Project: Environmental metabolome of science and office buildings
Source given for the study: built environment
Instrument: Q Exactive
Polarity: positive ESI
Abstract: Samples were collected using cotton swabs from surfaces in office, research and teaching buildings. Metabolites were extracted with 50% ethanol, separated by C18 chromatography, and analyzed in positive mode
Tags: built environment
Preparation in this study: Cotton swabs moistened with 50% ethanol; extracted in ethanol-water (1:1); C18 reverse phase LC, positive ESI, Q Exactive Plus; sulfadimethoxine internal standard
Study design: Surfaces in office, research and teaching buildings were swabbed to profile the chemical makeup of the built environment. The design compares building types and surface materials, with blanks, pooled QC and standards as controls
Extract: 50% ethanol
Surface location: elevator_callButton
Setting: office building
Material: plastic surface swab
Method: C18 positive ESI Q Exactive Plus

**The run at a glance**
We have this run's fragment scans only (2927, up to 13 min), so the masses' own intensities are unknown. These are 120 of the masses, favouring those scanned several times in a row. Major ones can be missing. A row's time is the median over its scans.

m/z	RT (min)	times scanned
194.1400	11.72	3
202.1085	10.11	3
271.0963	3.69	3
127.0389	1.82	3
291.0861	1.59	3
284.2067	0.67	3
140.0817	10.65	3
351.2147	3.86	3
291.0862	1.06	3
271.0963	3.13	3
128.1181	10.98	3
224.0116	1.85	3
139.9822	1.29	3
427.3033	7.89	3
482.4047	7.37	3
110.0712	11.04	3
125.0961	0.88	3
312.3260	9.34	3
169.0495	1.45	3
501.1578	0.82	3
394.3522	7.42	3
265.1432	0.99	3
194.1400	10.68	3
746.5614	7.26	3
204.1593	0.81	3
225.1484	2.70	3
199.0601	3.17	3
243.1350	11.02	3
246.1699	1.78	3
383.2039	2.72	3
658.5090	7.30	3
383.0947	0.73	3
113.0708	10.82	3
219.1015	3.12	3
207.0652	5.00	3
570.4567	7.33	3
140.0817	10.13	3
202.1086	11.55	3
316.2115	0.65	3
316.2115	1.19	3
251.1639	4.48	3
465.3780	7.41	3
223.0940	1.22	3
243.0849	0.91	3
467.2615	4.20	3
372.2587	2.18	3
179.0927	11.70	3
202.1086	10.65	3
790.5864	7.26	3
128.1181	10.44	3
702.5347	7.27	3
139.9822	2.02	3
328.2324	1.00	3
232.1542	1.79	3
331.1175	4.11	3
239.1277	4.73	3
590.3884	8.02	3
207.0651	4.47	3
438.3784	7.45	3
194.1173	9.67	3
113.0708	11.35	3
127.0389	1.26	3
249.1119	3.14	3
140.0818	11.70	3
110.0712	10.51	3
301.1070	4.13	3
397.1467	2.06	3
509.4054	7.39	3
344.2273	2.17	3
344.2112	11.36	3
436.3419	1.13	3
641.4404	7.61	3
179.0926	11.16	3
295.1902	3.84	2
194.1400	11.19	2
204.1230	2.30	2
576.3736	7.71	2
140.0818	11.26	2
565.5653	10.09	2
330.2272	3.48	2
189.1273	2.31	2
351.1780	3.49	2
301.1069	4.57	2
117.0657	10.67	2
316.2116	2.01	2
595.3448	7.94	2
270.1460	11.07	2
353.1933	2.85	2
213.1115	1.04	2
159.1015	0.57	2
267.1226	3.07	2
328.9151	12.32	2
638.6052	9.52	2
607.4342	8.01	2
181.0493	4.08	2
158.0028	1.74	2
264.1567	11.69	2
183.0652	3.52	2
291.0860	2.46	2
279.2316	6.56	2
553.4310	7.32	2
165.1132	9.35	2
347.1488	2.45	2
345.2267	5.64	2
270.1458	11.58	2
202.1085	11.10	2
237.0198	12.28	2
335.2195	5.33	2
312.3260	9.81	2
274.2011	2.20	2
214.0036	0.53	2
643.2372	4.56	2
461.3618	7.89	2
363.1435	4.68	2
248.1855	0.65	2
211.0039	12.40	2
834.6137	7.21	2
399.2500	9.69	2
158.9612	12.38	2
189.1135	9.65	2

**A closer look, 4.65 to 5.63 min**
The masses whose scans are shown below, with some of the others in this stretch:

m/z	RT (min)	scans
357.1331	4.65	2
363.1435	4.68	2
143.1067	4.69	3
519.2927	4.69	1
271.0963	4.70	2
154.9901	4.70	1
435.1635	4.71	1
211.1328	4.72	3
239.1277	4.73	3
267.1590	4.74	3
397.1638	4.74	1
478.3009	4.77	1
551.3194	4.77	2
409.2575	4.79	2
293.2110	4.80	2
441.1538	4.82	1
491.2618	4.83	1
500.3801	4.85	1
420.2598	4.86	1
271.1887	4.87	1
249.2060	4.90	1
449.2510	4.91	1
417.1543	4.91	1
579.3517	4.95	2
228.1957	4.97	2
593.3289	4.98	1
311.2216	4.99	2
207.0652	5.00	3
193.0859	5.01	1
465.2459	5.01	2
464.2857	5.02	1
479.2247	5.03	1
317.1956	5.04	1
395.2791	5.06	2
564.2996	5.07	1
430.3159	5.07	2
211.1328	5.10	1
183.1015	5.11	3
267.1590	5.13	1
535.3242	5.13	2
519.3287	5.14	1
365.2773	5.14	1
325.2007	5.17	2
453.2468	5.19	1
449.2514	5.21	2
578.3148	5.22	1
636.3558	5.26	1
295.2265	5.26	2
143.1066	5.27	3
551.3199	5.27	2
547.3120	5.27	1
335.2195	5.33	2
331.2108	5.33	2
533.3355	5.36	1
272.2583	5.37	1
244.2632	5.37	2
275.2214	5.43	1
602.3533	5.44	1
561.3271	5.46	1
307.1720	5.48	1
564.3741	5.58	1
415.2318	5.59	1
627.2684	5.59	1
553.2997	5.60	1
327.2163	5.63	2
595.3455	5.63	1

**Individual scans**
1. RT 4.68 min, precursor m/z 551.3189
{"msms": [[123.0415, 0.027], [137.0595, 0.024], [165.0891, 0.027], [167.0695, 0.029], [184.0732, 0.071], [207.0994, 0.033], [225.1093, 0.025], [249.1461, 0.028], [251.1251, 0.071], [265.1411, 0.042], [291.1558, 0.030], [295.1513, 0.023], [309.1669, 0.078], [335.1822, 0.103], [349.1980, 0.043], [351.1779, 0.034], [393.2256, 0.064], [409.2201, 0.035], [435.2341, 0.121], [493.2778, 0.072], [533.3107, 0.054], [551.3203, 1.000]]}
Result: No formula scored well. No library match.

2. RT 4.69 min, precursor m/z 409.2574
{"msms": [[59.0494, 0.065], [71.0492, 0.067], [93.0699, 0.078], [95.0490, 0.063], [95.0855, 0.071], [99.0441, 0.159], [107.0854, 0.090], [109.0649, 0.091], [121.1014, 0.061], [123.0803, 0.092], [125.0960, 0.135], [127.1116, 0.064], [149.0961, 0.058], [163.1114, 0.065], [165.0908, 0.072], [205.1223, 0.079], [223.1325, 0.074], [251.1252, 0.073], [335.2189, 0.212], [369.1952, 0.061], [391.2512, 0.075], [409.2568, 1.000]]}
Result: Fragments with one fitting formula: 163.1114 C11H15O+, 149.0961 C10H13O+, 127.1116 C8H15O+, 123.0803 C8H11O+, 121.1014 C9H13+, 109.0649 C7H9O+, 107.0854 C8H11+, 99.0441 C5H7O2+, 95.0855 C7H11+, 95.0490 C6H7O+, 93.0699 C7H9+, 71.0492 C4H7O+, 59.0494 C3H7O+. No formula scored well. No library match.

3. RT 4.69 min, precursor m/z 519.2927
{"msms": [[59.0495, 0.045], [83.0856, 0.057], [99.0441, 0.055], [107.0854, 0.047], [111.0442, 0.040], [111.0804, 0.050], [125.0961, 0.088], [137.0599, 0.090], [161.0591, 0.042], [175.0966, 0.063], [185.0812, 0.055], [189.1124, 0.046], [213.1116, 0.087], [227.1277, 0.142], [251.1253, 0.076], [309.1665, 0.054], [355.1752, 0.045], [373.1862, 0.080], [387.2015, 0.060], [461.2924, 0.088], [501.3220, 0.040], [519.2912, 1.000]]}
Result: Ion C27H44NaO8+, likely [M+Na]+ of C27H44O8; structure open. Confidence 0.81.
Assigned peaks: m/z 59.0495 C3H7O+; m/z 83.0856 C6H11+; m/z 99.0441 C5H7O2+; m/z 107.0854 C8H11+; m/z 111.0442 C6H7O2+; m/z 111.0804 C7H11O+; m/z 137.0599 C8H9O2+; m/z 161.0591 C10H9O2+; m/z 175.0966 C8H15O4+; m/z 185.0812 C9H13O4+; m/z 189.1124 C9H17O4+; m/z 213.1116 C11H17O4+; m/z 227.1277 C12H19O4+; m/z 251.1253 C12H20NaO4+; m/z 309.1665 C15H26NaO5+; m/z 355.1752 C18H27O7+; m/z 373.1862 C18H29O8+; m/z 387.2015 C19H31O8+; m/z 519.2912 precursor

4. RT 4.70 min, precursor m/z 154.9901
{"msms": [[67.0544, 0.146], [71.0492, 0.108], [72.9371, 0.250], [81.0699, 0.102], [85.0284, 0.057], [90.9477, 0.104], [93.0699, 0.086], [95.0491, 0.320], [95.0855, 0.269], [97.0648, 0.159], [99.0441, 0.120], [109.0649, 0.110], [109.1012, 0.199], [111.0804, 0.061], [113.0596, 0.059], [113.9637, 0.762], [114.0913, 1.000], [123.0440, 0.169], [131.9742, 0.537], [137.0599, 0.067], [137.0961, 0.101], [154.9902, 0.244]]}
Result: Likely iron adduct ion: FeC4H7N2O+. A better scan would help confirm this. Confidence 0.93.

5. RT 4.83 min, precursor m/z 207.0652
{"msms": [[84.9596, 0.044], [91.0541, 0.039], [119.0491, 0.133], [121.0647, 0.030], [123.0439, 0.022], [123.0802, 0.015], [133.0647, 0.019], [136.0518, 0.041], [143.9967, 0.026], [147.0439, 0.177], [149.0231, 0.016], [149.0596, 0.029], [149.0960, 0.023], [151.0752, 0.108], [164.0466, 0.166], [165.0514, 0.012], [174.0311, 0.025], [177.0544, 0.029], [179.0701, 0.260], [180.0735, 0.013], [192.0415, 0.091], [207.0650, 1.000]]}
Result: Ion C11H11O4+, likely [M+H]+ of C11H10O4; structure open. Confidence 0.97.
Assigned peaks: m/z 91.0541 C7H7+; m/z 119.0491 C8H7O+ (C3H4O3 lost); m/z 121.0647 C8H9O+ (C3H2O3 lost); m/z 123.0439 C7H7O2+ (C4H4O2 lost); m/z 123.0802 C8H11O+ (C3O3 lost); m/z 133.0647 C9H9O+ (C2H2O3 lost); m/z 136.0518 C8H8O2+•; m/z 147.0439 C9H7O2+ (C2H4O2 lost); m/z 149.0231 C8H5O3+ (C3H6O lost); m/z 149.0596 C9H9O2+ (C2H2O2 lost); m/z 151.0752 C9H11O2+ (C2O2 lost); m/z 164.0466 C9H8O3+•; m/z 177.0544 C10H9O3+ (CH2O lost); m/z 179.0701 C10H11O3+ (CO lost); m/z 192.0415 C10H8O4+•; m/z 207.0650 precursor

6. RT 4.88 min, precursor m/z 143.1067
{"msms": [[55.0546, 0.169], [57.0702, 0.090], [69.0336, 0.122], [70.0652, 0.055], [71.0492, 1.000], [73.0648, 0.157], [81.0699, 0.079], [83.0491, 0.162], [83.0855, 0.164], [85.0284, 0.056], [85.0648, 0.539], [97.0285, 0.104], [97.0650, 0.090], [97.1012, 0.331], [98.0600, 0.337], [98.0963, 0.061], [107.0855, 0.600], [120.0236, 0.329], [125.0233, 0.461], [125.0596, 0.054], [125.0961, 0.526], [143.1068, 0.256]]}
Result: The ion is C8H15O2+. Confidence 1.00.
Assigned peaks: m/z 55.0546 C4H7+ (C4H8O2 lost); m/z 57.0702 C4H9+ (C4H6O2 lost); m/z 69.0336 C4H5O+ (C4H10O lost); m/z 71.0492 C4H7O+ (C4H8O lost); m/z 73.0648 C4H9O+ (C4H6O lost); m/z 81.0699 C6H9+ (C2H6O2 lost); m/z 83.0491 C5H7O+ (C3H8O lost); m/z 83.0855 C6H11+ (C2H4O2 lost); m/z 85.0284 C4H5O2+ (C4H10 lost); m/z 85.0648 C5H9O+ (C3H6O lost); m/z 97.0650 C6H9O+ (C2H6O lost); m/z 97.1012 C7H13+ (CH2O2 lost); m/z 107.0855 C8H11+ (2 H2O lost); m/z 143.1068 precursor

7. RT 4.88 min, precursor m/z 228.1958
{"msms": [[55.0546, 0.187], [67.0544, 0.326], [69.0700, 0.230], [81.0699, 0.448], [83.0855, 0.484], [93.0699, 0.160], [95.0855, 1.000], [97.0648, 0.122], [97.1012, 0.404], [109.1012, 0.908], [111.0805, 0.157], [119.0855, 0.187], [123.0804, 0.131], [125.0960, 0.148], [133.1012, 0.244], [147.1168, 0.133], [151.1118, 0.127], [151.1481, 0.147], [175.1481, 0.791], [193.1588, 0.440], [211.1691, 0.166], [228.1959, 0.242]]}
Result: The ion is C13H26NO2+. Confidence 1.00.
Assigned peaks: m/z 55.0546 C4H7+; m/z 67.0544 C5H7+; m/z 69.0700 C5H9+; m/z 81.0699 C6H9+; m/z 83.0855 C6H11+; m/z 93.0699 C7H9+; m/z 95.0855 C7H11+; m/z 97.0648 C6H9O+; m/z 97.1012 C7H13+; m/z 109.1012 C8H13+; m/z 111.0805 C7H11O+; m/z 119.0855 C9H11+; m/z 123.0804 C8H11O+; m/z 133.1012 C10H13+; m/z 147.1168 C11H15+; m/z 151.1118 C10H15O+; m/z 151.1481 C11H19+ (C2H7NO2 lost); m/z 175.1481 C13H19+ (2 H2O + NH3 lost); m/z 193.1588 C13H21O+ (H2O + NH3 lost); m/z 211.1691 C13H23O2+ (NH3 lost); m/z 228.1959 precursor

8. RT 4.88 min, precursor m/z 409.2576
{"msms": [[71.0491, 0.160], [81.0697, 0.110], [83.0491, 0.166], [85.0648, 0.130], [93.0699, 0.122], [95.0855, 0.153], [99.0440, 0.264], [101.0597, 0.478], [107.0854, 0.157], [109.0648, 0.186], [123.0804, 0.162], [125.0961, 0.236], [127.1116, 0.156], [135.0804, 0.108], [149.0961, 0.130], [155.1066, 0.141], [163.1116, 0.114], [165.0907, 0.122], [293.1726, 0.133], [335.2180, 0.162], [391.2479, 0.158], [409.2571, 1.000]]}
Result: Formula only (level 4): ion C23H37O6+; adduct uncertain.
Assigned peaks: m/z 71.0491 C4H7O+; m/z 81.0697 C6H9+; m/z 83.0491 C5H7O+; m/z 85.0648 C5H9O+; m/z 93.0699 C7H9+; m/z 95.0855 C7H11+; m/z 99.0440 C5H7O2+; m/z 101.0597 C5H9O2+; m/z 107.0854 C8H11+; m/z 109.0648 C7H9O+; m/z 123.0804 C8H11O+; m/z 127.1116 C8H15O+; m/z 135.0804 C9H11O+; m/z 149.0961 C10H13O+; m/z 155.1066 C9H15O2+; m/z 163.1116 C11H15O+; m/z 165.0907 C10H13O2+; m/z 391.2479 C23H35O5+ (H2O lost); m/z 409.2571 precursor

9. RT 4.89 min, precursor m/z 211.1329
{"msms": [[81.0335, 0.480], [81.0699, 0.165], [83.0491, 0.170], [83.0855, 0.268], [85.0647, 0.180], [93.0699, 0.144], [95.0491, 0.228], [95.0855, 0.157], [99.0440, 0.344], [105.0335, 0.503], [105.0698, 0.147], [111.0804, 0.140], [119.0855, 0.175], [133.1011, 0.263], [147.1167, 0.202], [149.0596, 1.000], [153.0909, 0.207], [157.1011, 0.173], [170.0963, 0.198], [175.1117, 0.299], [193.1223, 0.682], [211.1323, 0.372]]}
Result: The ion is C12H19O3+. Confidence 1.00.
Assigned peaks: m/z 81.0335 C5H5O+; m/z 81.0699 C6H9+; m/z 83.0491 C5H7O+; m/z 83.0855 C6H11+; m/z 85.0647 C5H9O+; m/z 93.0699 C7H9+; m/z 95.0491 C6H7O+; m/z 95.0855 C7H11+; m/z 99.0440 C5H7O2+; m/z 105.0335 C7H5O+; m/z 105.0698 C8H9+; m/z 111.0804 C7H11O+; m/z 119.0855 C9H11+ (C3H8O3 lost); m/z 133.1011 C10H13+ (C2H6O3 lost); m/z 147.1167 C11H15+ (CH2O2 + H2O lost); m/z 149.0596 C9H9O2+; m/z 153.0909 C9H13O2+ (C3H6O lost); m/z 157.1011 C12H13+ (3 H2O lost); m/z 175.1117 C12H15O+ (2 H2O lost); m/z 193.1223 C12H17O2+ (H2O lost); m/z 211.1323 precursor

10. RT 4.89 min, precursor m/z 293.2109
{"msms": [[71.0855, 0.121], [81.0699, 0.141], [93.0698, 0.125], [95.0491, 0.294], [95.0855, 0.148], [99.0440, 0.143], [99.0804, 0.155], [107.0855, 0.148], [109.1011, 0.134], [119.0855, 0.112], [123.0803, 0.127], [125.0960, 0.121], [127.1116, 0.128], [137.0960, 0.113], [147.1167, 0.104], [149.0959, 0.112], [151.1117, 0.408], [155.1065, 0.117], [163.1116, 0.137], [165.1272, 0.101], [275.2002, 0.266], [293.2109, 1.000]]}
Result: The ion is C18H29O3+. Confidence 1.00.
Assigned peaks: m/z 71.0855 C5H11+; m/z 81.0699 C6H9+; m/z 93.0698 C7H9+; m/z 95.0491 C6H7O+; m/z 95.0855 C7H11+; m/z 99.0440 C5H7O2+; m/z 99.0804 C6H11O+; m/z 107.0855 C8H11+; m/z 109.1011 C8H13+; m/z 119.0855 C9H11+; m/z 123.0803 C8H11O+; m/z 127.1116 C8H15O+; m/z 137.0960 C9H13O+; m/z 147.1167 C11H15+; m/z 149.0959 C10H13O+; m/z 151.1117 C10H15O+; m/z 155.1065 C9H15O2+; m/z 163.1116 C11H15O+; m/z 165.1272 C11H17O+; m/z 275.2002 C18H27O2+ (H2O lost); m/z 293.2109 precursor

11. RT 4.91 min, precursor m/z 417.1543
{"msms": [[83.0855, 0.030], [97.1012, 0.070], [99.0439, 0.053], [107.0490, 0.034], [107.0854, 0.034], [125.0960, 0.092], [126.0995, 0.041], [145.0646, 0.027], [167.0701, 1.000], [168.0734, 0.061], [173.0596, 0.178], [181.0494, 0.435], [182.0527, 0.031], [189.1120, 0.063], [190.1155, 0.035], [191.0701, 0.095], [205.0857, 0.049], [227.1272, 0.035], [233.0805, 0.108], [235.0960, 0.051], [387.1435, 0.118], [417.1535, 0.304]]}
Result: The ion is C22H25O8+. Confidence 1.00.
Assigned peaks: m/z 97.1012 C7H13+; m/z 99.0439 C5H7O2+; m/z 167.0701 C9H11O3+; m/z 173.0596 C11H9O2+; m/z 181.0494 C9H9O4+; m/z 189.1120 C9H17O4+; m/z 191.0701 C11H11O3+; m/z 205.0857 C12H13O3+; m/z 233.0805 C13H13O4+; m/z 235.0960 C13H15O4+; m/z 387.1435 C21H23O7+ (CH2O lost); m/z 417.1535 precursor

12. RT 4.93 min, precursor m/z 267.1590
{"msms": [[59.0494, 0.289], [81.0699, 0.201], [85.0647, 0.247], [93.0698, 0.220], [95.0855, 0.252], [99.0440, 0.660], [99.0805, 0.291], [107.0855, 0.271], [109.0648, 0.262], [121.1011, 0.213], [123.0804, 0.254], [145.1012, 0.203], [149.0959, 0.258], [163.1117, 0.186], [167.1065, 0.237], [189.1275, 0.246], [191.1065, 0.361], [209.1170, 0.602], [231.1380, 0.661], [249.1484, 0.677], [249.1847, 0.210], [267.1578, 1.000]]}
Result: The ion is C15H23O4+. Confidence 1.00.
Assigned peaks: m/z 59.0494 C3H7O+; m/z 81.0699 C6H9+; m/z 85.0647 C5H9O+; m/z 93.0698 C7H9+; m/z 95.0855 C7H11+; m/z 99.0440 C5H7O2+; m/z 99.0805 C6H11O+; m/z 107.0855 C8H11+; m/z 109.0648 C7H9O+; m/z 121.1011 C9H13+; m/z 123.0804 C8H11O+; m/z 145.1012 C11H13+; m/z 149.0959 C10H13O+; m/z 163.1117 C11H15O+; m/z 167.1065 C10H15O2+; m/z 189.1275 C13H17O+ (C2H6O3 lost); m/z 191.1065 C12H15O2+ (C3H8O2 lost); m/z 209.1170 C12H17O3+ (C3H6O lost); m/z 231.1380 C15H19O2+ (2 H2O lost); m/z 249.1484 C15H21O3+ (H2O lost); m/z 267.1578 precursor

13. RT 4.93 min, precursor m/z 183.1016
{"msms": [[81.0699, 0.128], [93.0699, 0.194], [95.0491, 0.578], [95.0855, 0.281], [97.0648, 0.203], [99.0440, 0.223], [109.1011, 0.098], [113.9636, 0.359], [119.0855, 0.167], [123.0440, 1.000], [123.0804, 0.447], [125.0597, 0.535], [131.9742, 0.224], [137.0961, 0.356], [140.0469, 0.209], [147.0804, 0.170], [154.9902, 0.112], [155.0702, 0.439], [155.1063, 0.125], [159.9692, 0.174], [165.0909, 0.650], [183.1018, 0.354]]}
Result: The ion is C10H15O3+. Confidence 1.00.
Assigned peaks: m/z 81.0699 C6H9+; m/z 93.0699 C7H9+ (C3H6O3 lost); m/z 95.0491 C6H7O+ (C4H8O2 lost); m/z 95.0855 C7H11+ (C3H4O3 lost); m/z 97.0648 C6H9O+ (C4H6O2 lost); m/z 99.0440 C5H7O2+ (C5H8O lost); m/z 109.1011 C8H13+ (C2H2O3 lost); m/z 119.0855 C9H11+ (CH2O2 + H2O lost); m/z 123.0440 C7H7O2+ (C3H8O lost); m/z 123.0804 C8H11O+ (C2H4O2 lost); m/z 125.0597 C7H9O2+ (C3H6O lost); m/z 137.0961 C9H13O+ (CH2O2 lost); m/z 140.0469 C7H8O3+•; m/z 147.0804 C10H11O+ (2 H2O lost); m/z 155.0702 C8H11O3+ (C2H4 lost); m/z 155.1063 C9H15O2+ (CO lost); m/z 165.0909 C10H13O2+ (H2O lost); m/z 183.1018 precursor

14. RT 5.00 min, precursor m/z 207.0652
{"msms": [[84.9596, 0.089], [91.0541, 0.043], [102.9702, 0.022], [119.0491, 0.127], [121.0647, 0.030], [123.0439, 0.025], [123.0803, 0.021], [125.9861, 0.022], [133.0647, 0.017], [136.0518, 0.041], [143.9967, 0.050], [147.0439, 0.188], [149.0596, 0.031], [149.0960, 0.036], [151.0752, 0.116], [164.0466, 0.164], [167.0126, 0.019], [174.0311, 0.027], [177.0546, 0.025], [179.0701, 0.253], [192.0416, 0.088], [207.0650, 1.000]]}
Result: The ion is C11H11O4+. Confidence 1.00.
Assigned peaks: m/z 91.0541 C7H7+; m/z 119.0491 C8H7O+ (C3H4O3 lost); m/z 121.0647 C8H9O+ (C3H2O3 lost); m/z 123.0439 C7H7O2+ (C4H4O2 lost); m/z 123.0803 C8H11O+ (C3O3 lost); m/z 133.0647 C9H9O+ (C2H2O3 lost); m/z 136.0518 C8H8O2+•; m/z 147.0439 C9H7O2+ (C2H4O2 lost); m/z 149.0596 C9H9O2+ (C2H2O2 lost); m/z 151.0752 C9H11O2+ (C2O2 lost); m/z 164.0466 C9H8O3+•; m/z 174.0311 C10H6O3+•; m/z 177.0546 C10H9O3+ (CH2O lost); m/z 179.0701 C10H11O3+ (CO lost); m/z 192.0416 C10H8O4+•; m/z 207.0650 precursor

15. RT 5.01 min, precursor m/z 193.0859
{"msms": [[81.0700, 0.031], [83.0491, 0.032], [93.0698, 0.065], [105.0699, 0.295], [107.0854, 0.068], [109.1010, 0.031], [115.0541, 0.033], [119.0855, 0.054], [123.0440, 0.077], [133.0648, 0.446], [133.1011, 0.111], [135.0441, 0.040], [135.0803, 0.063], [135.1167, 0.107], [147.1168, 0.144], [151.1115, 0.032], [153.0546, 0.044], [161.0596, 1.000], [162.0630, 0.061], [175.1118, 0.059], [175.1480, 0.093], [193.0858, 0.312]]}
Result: The ion is C11H13O3+. Confidence 1.00.
Assigned peaks: m/z 93.0698 C7H9+; m/z 105.0699 C8H9+ (C3H4O3 lost); m/z 107.0854 C8H11+ (C3H2O3 lost); m/z 119.0855 C9H11+ (C2H2O3 lost); m/z 123.0440 C7H7O2+ (C4H6O lost); m/z 133.0648 C9H9O+ (C2H4O2 lost); m/z 135.0441 C8H7O2+ (C3H6O lost); m/z 135.0803 C9H11O+ (C2H2O2 lost); m/z 153.0546 C8H9O3+ (C3H4 lost); m/z 161.0596 C10H9O2+ (CH4O lost); m/z 193.0858 precursor

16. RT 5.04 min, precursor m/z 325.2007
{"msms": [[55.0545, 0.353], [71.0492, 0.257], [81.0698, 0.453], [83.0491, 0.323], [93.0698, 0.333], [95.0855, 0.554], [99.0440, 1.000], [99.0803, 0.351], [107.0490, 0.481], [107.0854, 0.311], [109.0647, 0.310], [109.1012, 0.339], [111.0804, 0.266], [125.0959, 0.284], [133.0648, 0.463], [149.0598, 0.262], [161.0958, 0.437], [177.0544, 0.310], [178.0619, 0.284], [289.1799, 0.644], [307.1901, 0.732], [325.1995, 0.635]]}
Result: The ion is C18H29O5+. Confidence 0.95.
Assigned peaks: m/z 55.0545 C4H7+; m/z 71.0492 C4H7O+; m/z 81.0698 C6H9+; m/z 83.0491 C5H7O+; m/z 93.0698 C7H9+; m/z 95.0855 C7H11+; m/z 99.0440 C5H7O2+; m/z 99.0803 C6H11O+; m/z 107.0490 C7H7O+; m/z 107.0854 C8H11+; m/z 109.0647 C7H9O+; m/z 109.1012 C8H13+; m/z 111.0804 C7H11O+; m/z 133.0648 C9H9O+; m/z 149.0598 C9H9O2+; m/z 161.0958 C11H13O+; m/z 177.0544 C10H9O3+; m/z 178.0619 C10H10O3+•; m/z 289.1799 C18H25O3+ (2 H2O lost); m/z 307.1901 C18H27O4+ (H2O lost); m/z 325.1995 precursor

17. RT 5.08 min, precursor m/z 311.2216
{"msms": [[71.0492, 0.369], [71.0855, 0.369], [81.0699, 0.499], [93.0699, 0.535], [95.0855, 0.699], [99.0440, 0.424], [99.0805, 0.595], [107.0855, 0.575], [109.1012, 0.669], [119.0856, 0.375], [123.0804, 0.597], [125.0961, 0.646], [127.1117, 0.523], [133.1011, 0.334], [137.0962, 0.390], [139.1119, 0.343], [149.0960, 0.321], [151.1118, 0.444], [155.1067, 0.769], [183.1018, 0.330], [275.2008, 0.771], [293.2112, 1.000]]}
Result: The ion is C18H31O4+. Confidence 1.00.
Assigned peaks: m/z 71.0492 C4H7O+; m/z 71.0855 C5H11+; m/z 81.0699 C6H9+; m/z 93.0699 C7H9+; m/z 95.0855 C7H11+; m/z 99.0440 C5H7O2+; m/z 99.0805 C6H11O+; m/z 107.0855 C8H11+; m/z 109.1012 C8H13+; m/z 119.0856 C9H11+; m/z 123.0804 C8H11O+; m/z 127.1117 C8H15O+; m/z 133.1011 C10H13+; m/z 137.0962 C9H13O+; m/z 139.1119 C9H15O+; m/z 149.0960 C10H13O+; m/z 151.1118 C10H15O+; m/z 155.1067 C9H15O2+; m/z 183.1018 C10H15O3+; m/z 275.2008 C18H27O2+ (2 H2O lost); m/z 293.2112 C18H29O3+ (H2O lost)

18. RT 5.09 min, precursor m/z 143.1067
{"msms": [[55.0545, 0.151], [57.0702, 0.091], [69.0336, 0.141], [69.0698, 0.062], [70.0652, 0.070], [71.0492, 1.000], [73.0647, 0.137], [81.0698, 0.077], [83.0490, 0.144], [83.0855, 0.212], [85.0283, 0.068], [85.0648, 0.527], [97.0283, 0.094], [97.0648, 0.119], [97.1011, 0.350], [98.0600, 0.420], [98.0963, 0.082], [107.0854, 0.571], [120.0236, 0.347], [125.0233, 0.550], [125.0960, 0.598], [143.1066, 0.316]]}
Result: The ion is C8H15O2+. Confidence 1.00.
Assigned peaks: m/z 55.0545 C4H7+ (C4H8O2 lost); m/z 57.0702 C4H9+ (C4H6O2 lost); m/z 69.0336 C4H5O+ (C4H10O lost); m/z 69.0698 C5H9+ (C3H6O2 lost); m/z 71.0492 C4H7O+ (C4H8O lost); m/z 73.0647 C4H9O+ (C4H6O lost); m/z 81.0698 C6H9+ (C2H6O2 lost); m/z 83.0490 C5H7O+ (C3H8O lost); m/z 83.0855 C6H11+ (C2H4O2 lost); m/z 85.0283 C4H5O2+ (C4H10 lost); m/z 85.0648 C5H9O+ (C3H6O lost); m/z 97.0648 C6H9O+ (C2H6O lost); m/z 97.1011 C7H13+ (CH2O2 lost); m/z 107.0854 C8H11+ (2 H2O lost); m/z 143.1066 precursor

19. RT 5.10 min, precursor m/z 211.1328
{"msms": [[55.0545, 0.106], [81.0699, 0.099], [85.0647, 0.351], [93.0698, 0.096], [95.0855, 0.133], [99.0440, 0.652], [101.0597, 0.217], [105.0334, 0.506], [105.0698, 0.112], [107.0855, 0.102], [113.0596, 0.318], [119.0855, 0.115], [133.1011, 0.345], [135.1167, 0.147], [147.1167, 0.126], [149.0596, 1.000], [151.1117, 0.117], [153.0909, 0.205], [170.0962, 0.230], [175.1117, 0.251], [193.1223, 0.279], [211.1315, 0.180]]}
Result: The ion is C12H19O3+. Confidence 1.00.
Assigned peaks: m/z 55.0545 C4H7+; m/z 81.0699 C6H9+; m/z 85.0647 C5H9O+; m/z 93.0698 C7H9+; m/z 95.0855 C7H11+; m/z 99.0440 C5H7O2+; m/z 101.0597 C5H9O2+; m/z 105.0334 C7H5O+; m/z 105.0698 C8H9+; m/z 107.0855 C8H11+; m/z 113.0596 C6H9O2+ (C6H10O lost); m/z 119.0855 C9H11+ (C3H8O3 lost); m/z 133.1011 C10H13+ (C2H6O3 lost); m/z 135.1167 C10H15+ (C2H4O3 lost); m/z 147.1167 C11H15+ (CH2O2 + H2O lost); m/z 149.0596 C9H9O2+; m/z 151.1117 C10H15O+ (C2H4O2 lost); m/z 153.0909 C9H13O2+ (C3H6O lost); m/z 175.1117 C12H15O+ (2 H2O lost); m/z 193.1223 C12H17O2+ (H2O lost); m/z 211.1315 precursor

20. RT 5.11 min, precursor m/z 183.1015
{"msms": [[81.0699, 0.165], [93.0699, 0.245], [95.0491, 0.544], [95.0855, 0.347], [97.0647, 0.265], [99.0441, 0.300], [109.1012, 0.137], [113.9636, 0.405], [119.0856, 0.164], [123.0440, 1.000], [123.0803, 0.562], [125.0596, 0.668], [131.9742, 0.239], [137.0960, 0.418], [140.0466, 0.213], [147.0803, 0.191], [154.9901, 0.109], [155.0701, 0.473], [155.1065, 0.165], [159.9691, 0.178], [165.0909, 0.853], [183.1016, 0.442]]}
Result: The ion is C10H15O3+. Confidence 1.00.
Assigned peaks: m/z 81.0699 C6H9+; m/z 93.0699 C7H9+ (C3H6O3 lost); m/z 95.0491 C6H7O+ (C4H8O2 lost); m/z 95.0855 C7H11+ (C3H4O3 lost); m/z 97.0647 C6H9O+ (C4H6O2 lost); m/z 99.0441 C5H7O2+ (C5H8O lost); m/z 109.1012 C8H13+ (C2H2O3 lost); m/z 119.0856 C9H11+ (CH2O2 + H2O lost); m/z 123.0440 C7H7O2+ (C3H8O lost); m/z 123.0803 C8H11O+ (C2H4O2 lost); m/z 125.0596 C7H9O2+ (C3H6O lost); m/z 137.0960 C9H13O+ (CH2O2 lost); m/z 140.0466 C7H8O3+•; m/z 147.0803 C10H11O+ (2 H2O lost); m/z 155.0701 C8H11O3+ (C2H4 lost); m/z 155.1065 C9H15O2+ (CO lost); m/z 165.0909 C10H13O2+ (H2O lost); m/z 183.1016 precursor

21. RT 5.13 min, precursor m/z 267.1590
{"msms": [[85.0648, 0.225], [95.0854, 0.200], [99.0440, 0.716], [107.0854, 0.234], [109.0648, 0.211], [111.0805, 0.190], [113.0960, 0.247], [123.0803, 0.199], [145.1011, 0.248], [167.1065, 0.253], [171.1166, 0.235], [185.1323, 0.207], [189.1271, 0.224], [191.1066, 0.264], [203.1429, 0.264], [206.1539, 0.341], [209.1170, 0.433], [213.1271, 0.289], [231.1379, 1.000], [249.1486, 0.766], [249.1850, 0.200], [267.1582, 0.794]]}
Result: The ion is C15H23O4+. Confidence 1.00.
Assigned peaks: m/z 85.0648 C5H9O+; m/z 95.0854 C7H11+; m/z 99.0440 C5H7O2+; m/z 107.0854 C8H11+; m/z 109.0648 C7H9O+; m/z 111.0805 C7H11O+; m/z 113.0960 C7H13O+; m/z 123.0803 C8H11O+; m/z 145.1011 C11H13+; m/z 167.1065 C10H15O2+; m/z 171.1166 C13H15+; m/z 185.1323 C14H17+; m/z 189.1271 C13H17O+ (C2H6O3 lost); m/z 191.1066 C12H15O2+ (C3H8O2 lost); m/z 203.1429 C14H19O+ (CH2O2 + H2O lost); m/z 209.1170 C12H17O3+ (C3H6O lost); m/z 213.1271 C15H17O+ (3 H2O lost); m/z 231.1379 C15H19O2+ (2 H2O lost); m/z 249.1486 C15H21O3+ (H2O lost); m/z 267.1582 precursor

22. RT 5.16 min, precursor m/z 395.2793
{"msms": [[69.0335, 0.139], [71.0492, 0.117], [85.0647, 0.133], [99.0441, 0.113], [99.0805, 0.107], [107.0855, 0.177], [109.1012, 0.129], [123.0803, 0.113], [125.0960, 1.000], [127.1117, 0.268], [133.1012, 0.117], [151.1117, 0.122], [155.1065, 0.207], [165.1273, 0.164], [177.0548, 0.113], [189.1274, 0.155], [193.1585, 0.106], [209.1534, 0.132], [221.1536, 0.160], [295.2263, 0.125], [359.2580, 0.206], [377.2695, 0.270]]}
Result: The ion is C23H39O5+. Confidence 0.98.
Assigned peaks: m/z 69.0335 C4H5O+; m/z 71.0492 C4H7O+; m/z 85.0647 C5H9O+; m/z 99.0441 C5H7O2+; m/z 99.0805 C6H11O+; m/z 107.0855 C8H11+; m/z 109.1012 C8H13+; m/z 123.0803 C8H11O+; m/z 127.1117 C8H15O+; m/z 133.1012 C10H13+; m/z 151.1117 C10H15O+; m/z 155.1065 C9H15O2+; m/z 165.1273 C11H17O+; m/z 177.0548 C10H9O3+; m/z 189.1274 C13H17O+; m/z 193.1585 C13H21O+; m/z 209.1534 C13H21O2+; m/z 221.1536 C14H21O2+; m/z 295.2263 C18H31O3+; m/z 359.2580 C23H35O3+ (2 H2O lost); m/z 377.2695 C23H37O4+ (H2O lost)

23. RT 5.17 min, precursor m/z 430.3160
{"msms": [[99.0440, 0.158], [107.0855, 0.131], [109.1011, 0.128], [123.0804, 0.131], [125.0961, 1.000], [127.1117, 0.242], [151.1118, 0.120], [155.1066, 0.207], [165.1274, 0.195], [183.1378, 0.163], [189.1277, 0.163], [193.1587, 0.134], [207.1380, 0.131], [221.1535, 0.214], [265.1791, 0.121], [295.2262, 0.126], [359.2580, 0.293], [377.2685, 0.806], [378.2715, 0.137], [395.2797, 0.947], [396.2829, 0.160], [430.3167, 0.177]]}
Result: Ion C23H44NO6+, likely [M+NH4]+ of C23H40O6; structure open. Confidence 0.91.
Assigned peaks: m/z 99.0440 C5H7O2+; m/z 107.0855 C8H11+; m/z 109.1011 C8H13+; m/z 123.0804 C8H11O+; m/z 127.1117 C8H15O+; m/z 151.1118 C10H15O+; m/z 155.1066 C9H15O2+; m/z 165.1274 C11H17O+; m/z 183.1378 C11H19O2+; m/z 189.1277 C13H17O+; m/z 193.1587 C13H21O+; m/z 207.1380 C13H19O2+; m/z 221.1535 C14H21O2+; m/z 295.2262 C18H31O3+; m/z 359.2580 C23H35O3+; m/z 377.2685 C23H37O4+ (2 H2O + NH3 lost); m/z 395.2797 C23H39O5+ (H2O + NH3 lost); m/z 430.3167 precursor

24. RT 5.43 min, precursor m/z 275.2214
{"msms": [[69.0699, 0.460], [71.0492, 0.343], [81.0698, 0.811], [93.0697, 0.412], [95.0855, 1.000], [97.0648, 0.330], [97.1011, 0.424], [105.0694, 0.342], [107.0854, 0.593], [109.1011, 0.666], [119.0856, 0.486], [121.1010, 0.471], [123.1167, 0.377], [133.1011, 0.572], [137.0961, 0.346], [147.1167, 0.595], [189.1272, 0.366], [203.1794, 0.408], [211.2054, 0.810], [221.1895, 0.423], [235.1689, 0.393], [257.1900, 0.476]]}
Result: Ion C15H31O4+, likely [M+H]+ of C15H30O4; structure open. Confidence 0.97.
Assigned peaks: m/z 69.0699 C5H9+; m/z 71.0492 C4H7O+; m/z 81.0698 C6H9+; m/z 93.0697 C7H9+; m/z 95.0855 C7H11+; m/z 97.0648 C6H9O+; m/z 97.1011 C7H13+; m/z 105.0694 C8H9+; m/z 107.0854 C8H11+; m/z 109.1011 C8H13+; m/z 119.0856 C9H11+; m/z 121.1010 C9H13+; m/z 123.1167 C9H15+; m/z 133.1011 C10H13+; m/z 137.0961 C9H13O+; m/z 147.1167 C11H15+; m/z 203.1794 C15H23+; m/z 211.2054 C14H27O+ (CH2O2 + H2O lost); m/z 221.1895 C15H25O+ (3 H2O lost)

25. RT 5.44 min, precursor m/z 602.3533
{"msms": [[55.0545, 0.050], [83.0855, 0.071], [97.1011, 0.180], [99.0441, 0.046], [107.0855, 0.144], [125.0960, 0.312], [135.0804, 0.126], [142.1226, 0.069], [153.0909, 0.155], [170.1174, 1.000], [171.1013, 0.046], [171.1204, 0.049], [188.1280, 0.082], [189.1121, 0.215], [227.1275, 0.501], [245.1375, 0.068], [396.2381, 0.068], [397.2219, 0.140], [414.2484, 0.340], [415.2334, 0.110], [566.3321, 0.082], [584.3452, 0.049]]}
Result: Tentative composition C30H52NO11+. Confidence 0.67.
Assigned peaks: m/z 55.0545 C4H7+; m/z 83.0855 C6H11+; m/z 97.1011 C7H13+; m/z 99.0441 C5H7O2+; m/z 107.0855 C8H11+; m/z 135.0804 C9H11O+; m/z 142.1226 C8H16NO+; m/z 153.0909 C9H13O2+; m/z 170.1174 C9H16NO2+; m/z 171.1013 C9H15O3+; m/z 188.1280 C9H18NO3+; m/z 189.1121 C9H17O4+; m/z 227.1275 C12H19O4+; m/z 245.1375 C12H21O5+; m/z 396.2381 C21H34NO6+; m/z 397.2219 C21H33O7+; m/z 414.2484 C21H36NO7+; m/z 415.2334 C21H35O8+; m/z 566.3321 C30H48NO9+ (2 H2O lost)

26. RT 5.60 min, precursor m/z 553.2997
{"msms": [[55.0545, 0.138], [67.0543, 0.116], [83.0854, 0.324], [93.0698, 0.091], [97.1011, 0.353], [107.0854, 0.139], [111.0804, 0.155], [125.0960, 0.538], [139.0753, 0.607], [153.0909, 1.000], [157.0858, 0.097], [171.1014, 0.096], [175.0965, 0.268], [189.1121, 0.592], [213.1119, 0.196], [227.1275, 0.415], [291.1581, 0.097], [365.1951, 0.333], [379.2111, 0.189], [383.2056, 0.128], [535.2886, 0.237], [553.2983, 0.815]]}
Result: Tentative composition C29H45O10+. Another ion of the same compound would help confirm this. Confidence 0.75.
Assigned peaks: m/z 55.0545 C4H7+; m/z 67.0543 C5H7+; m/z 83.0854 C6H11+; m/z 93.0698 C7H9+; m/z 97.1011 C7H13+; m/z 107.0854 C8H11+; m/z 111.0804 C7H11O+; m/z 139.0753 C8H11O2+; m/z 153.0909 C9H13O2+; m/z 157.0858 C8H13O3+; m/z 171.1014 C9H15O3+; m/z 175.0965 C8H15O4+; m/z 189.1121 C9H17O4+; m/z 213.1119 C11H17O4+; m/z 227.1275 C12H19O4+; m/z 291.1581 C17H23O4+; m/z 365.1951 C20H29O6+; m/z 379.2111 C21H31O6+; m/z 383.2056 C20H31O7+; m/z 535.2886 C29H43O9+ (H2O lost); m/z 553.2983 precursor

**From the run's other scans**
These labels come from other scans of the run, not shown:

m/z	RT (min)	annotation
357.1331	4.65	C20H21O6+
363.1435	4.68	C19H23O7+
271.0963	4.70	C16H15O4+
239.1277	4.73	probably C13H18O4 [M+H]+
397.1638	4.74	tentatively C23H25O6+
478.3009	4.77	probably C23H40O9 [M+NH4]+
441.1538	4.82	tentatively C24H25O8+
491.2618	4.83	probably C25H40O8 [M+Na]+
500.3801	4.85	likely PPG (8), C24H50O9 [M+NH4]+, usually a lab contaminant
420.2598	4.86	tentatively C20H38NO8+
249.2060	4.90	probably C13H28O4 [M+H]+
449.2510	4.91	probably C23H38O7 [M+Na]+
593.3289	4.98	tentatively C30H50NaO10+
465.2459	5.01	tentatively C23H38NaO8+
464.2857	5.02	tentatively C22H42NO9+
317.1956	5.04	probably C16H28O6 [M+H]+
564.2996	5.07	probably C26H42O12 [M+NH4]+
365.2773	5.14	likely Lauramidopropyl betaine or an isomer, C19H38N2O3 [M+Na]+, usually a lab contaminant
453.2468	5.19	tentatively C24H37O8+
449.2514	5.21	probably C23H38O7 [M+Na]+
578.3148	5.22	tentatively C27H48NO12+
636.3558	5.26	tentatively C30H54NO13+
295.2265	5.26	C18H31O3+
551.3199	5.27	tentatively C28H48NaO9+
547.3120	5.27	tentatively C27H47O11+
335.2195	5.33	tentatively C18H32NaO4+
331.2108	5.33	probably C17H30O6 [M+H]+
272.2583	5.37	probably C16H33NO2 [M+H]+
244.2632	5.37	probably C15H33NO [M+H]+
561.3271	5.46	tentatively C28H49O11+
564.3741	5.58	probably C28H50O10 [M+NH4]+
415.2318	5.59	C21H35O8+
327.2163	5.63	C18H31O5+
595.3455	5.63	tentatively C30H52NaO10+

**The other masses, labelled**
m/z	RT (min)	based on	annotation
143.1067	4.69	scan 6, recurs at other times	C8H15O2+ (perhaps background, or a peak's tail)
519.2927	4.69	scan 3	probably C27H44O8 [M+Na]+
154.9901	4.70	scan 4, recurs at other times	probably an iron adduct ion (perhaps background, or a peak's tail)
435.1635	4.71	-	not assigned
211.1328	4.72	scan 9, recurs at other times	C12H19O3+ (perhaps background, or a peak's tail)
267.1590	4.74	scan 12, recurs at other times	C15H23O4+ (perhaps background, or a peak's tail)
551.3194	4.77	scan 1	not assigned
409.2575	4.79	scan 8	C23H37O6+
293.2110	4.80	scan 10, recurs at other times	C18H29O3+ (perhaps background, or a peak's tail)
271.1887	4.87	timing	probably [M+Na]+ of the molecule that gives 249.2060 (C13H28O4)
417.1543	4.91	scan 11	C22H25O8+
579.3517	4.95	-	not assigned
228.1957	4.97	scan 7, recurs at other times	C13H26NO2+ (perhaps background, or a peak's tail)
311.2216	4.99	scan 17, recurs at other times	C18H31O4+ (perhaps background, or a peak's tail)
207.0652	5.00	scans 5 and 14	probably C11H10O4 [M+H]+
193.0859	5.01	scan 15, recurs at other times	C11H13O3+ (perhaps background, or a peak's tail)
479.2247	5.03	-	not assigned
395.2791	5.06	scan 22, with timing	probably [M+H-H2O]+ of the molecule that gives 430.3159 (C23H40O6)
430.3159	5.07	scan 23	probably C23H40O6 [M+NH4]+
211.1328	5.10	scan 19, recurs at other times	C12H19O3+ (perhaps background, or a peak's tail)
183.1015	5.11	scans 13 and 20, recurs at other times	C10H15O3+ (perhaps background, or a peak's tail)
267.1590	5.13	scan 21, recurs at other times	C15H23O4+ (perhaps background, or a peak's tail)
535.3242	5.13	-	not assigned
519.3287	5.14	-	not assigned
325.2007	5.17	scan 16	C18H29O5+
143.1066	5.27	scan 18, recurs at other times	C8H15O2+ (perhaps background, or a peak's tail)
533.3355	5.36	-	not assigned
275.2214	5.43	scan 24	probably C15H30O4 [M+H]+
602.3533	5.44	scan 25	tentatively C30H52NO11+
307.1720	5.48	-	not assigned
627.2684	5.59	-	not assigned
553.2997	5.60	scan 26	tentatively C29H45O10+

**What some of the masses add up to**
- At 4.90 min, 2 masses probably come from one molecule, C13H28O4: 249.2060 [M+H]+ and 271.1887 [M+Na]+.
- At 5.07 min, 2 masses probably come from one molecule, C23H40O6: 430.3159 [M+NH4]+ and 395.2791 [M+H-H2O]+.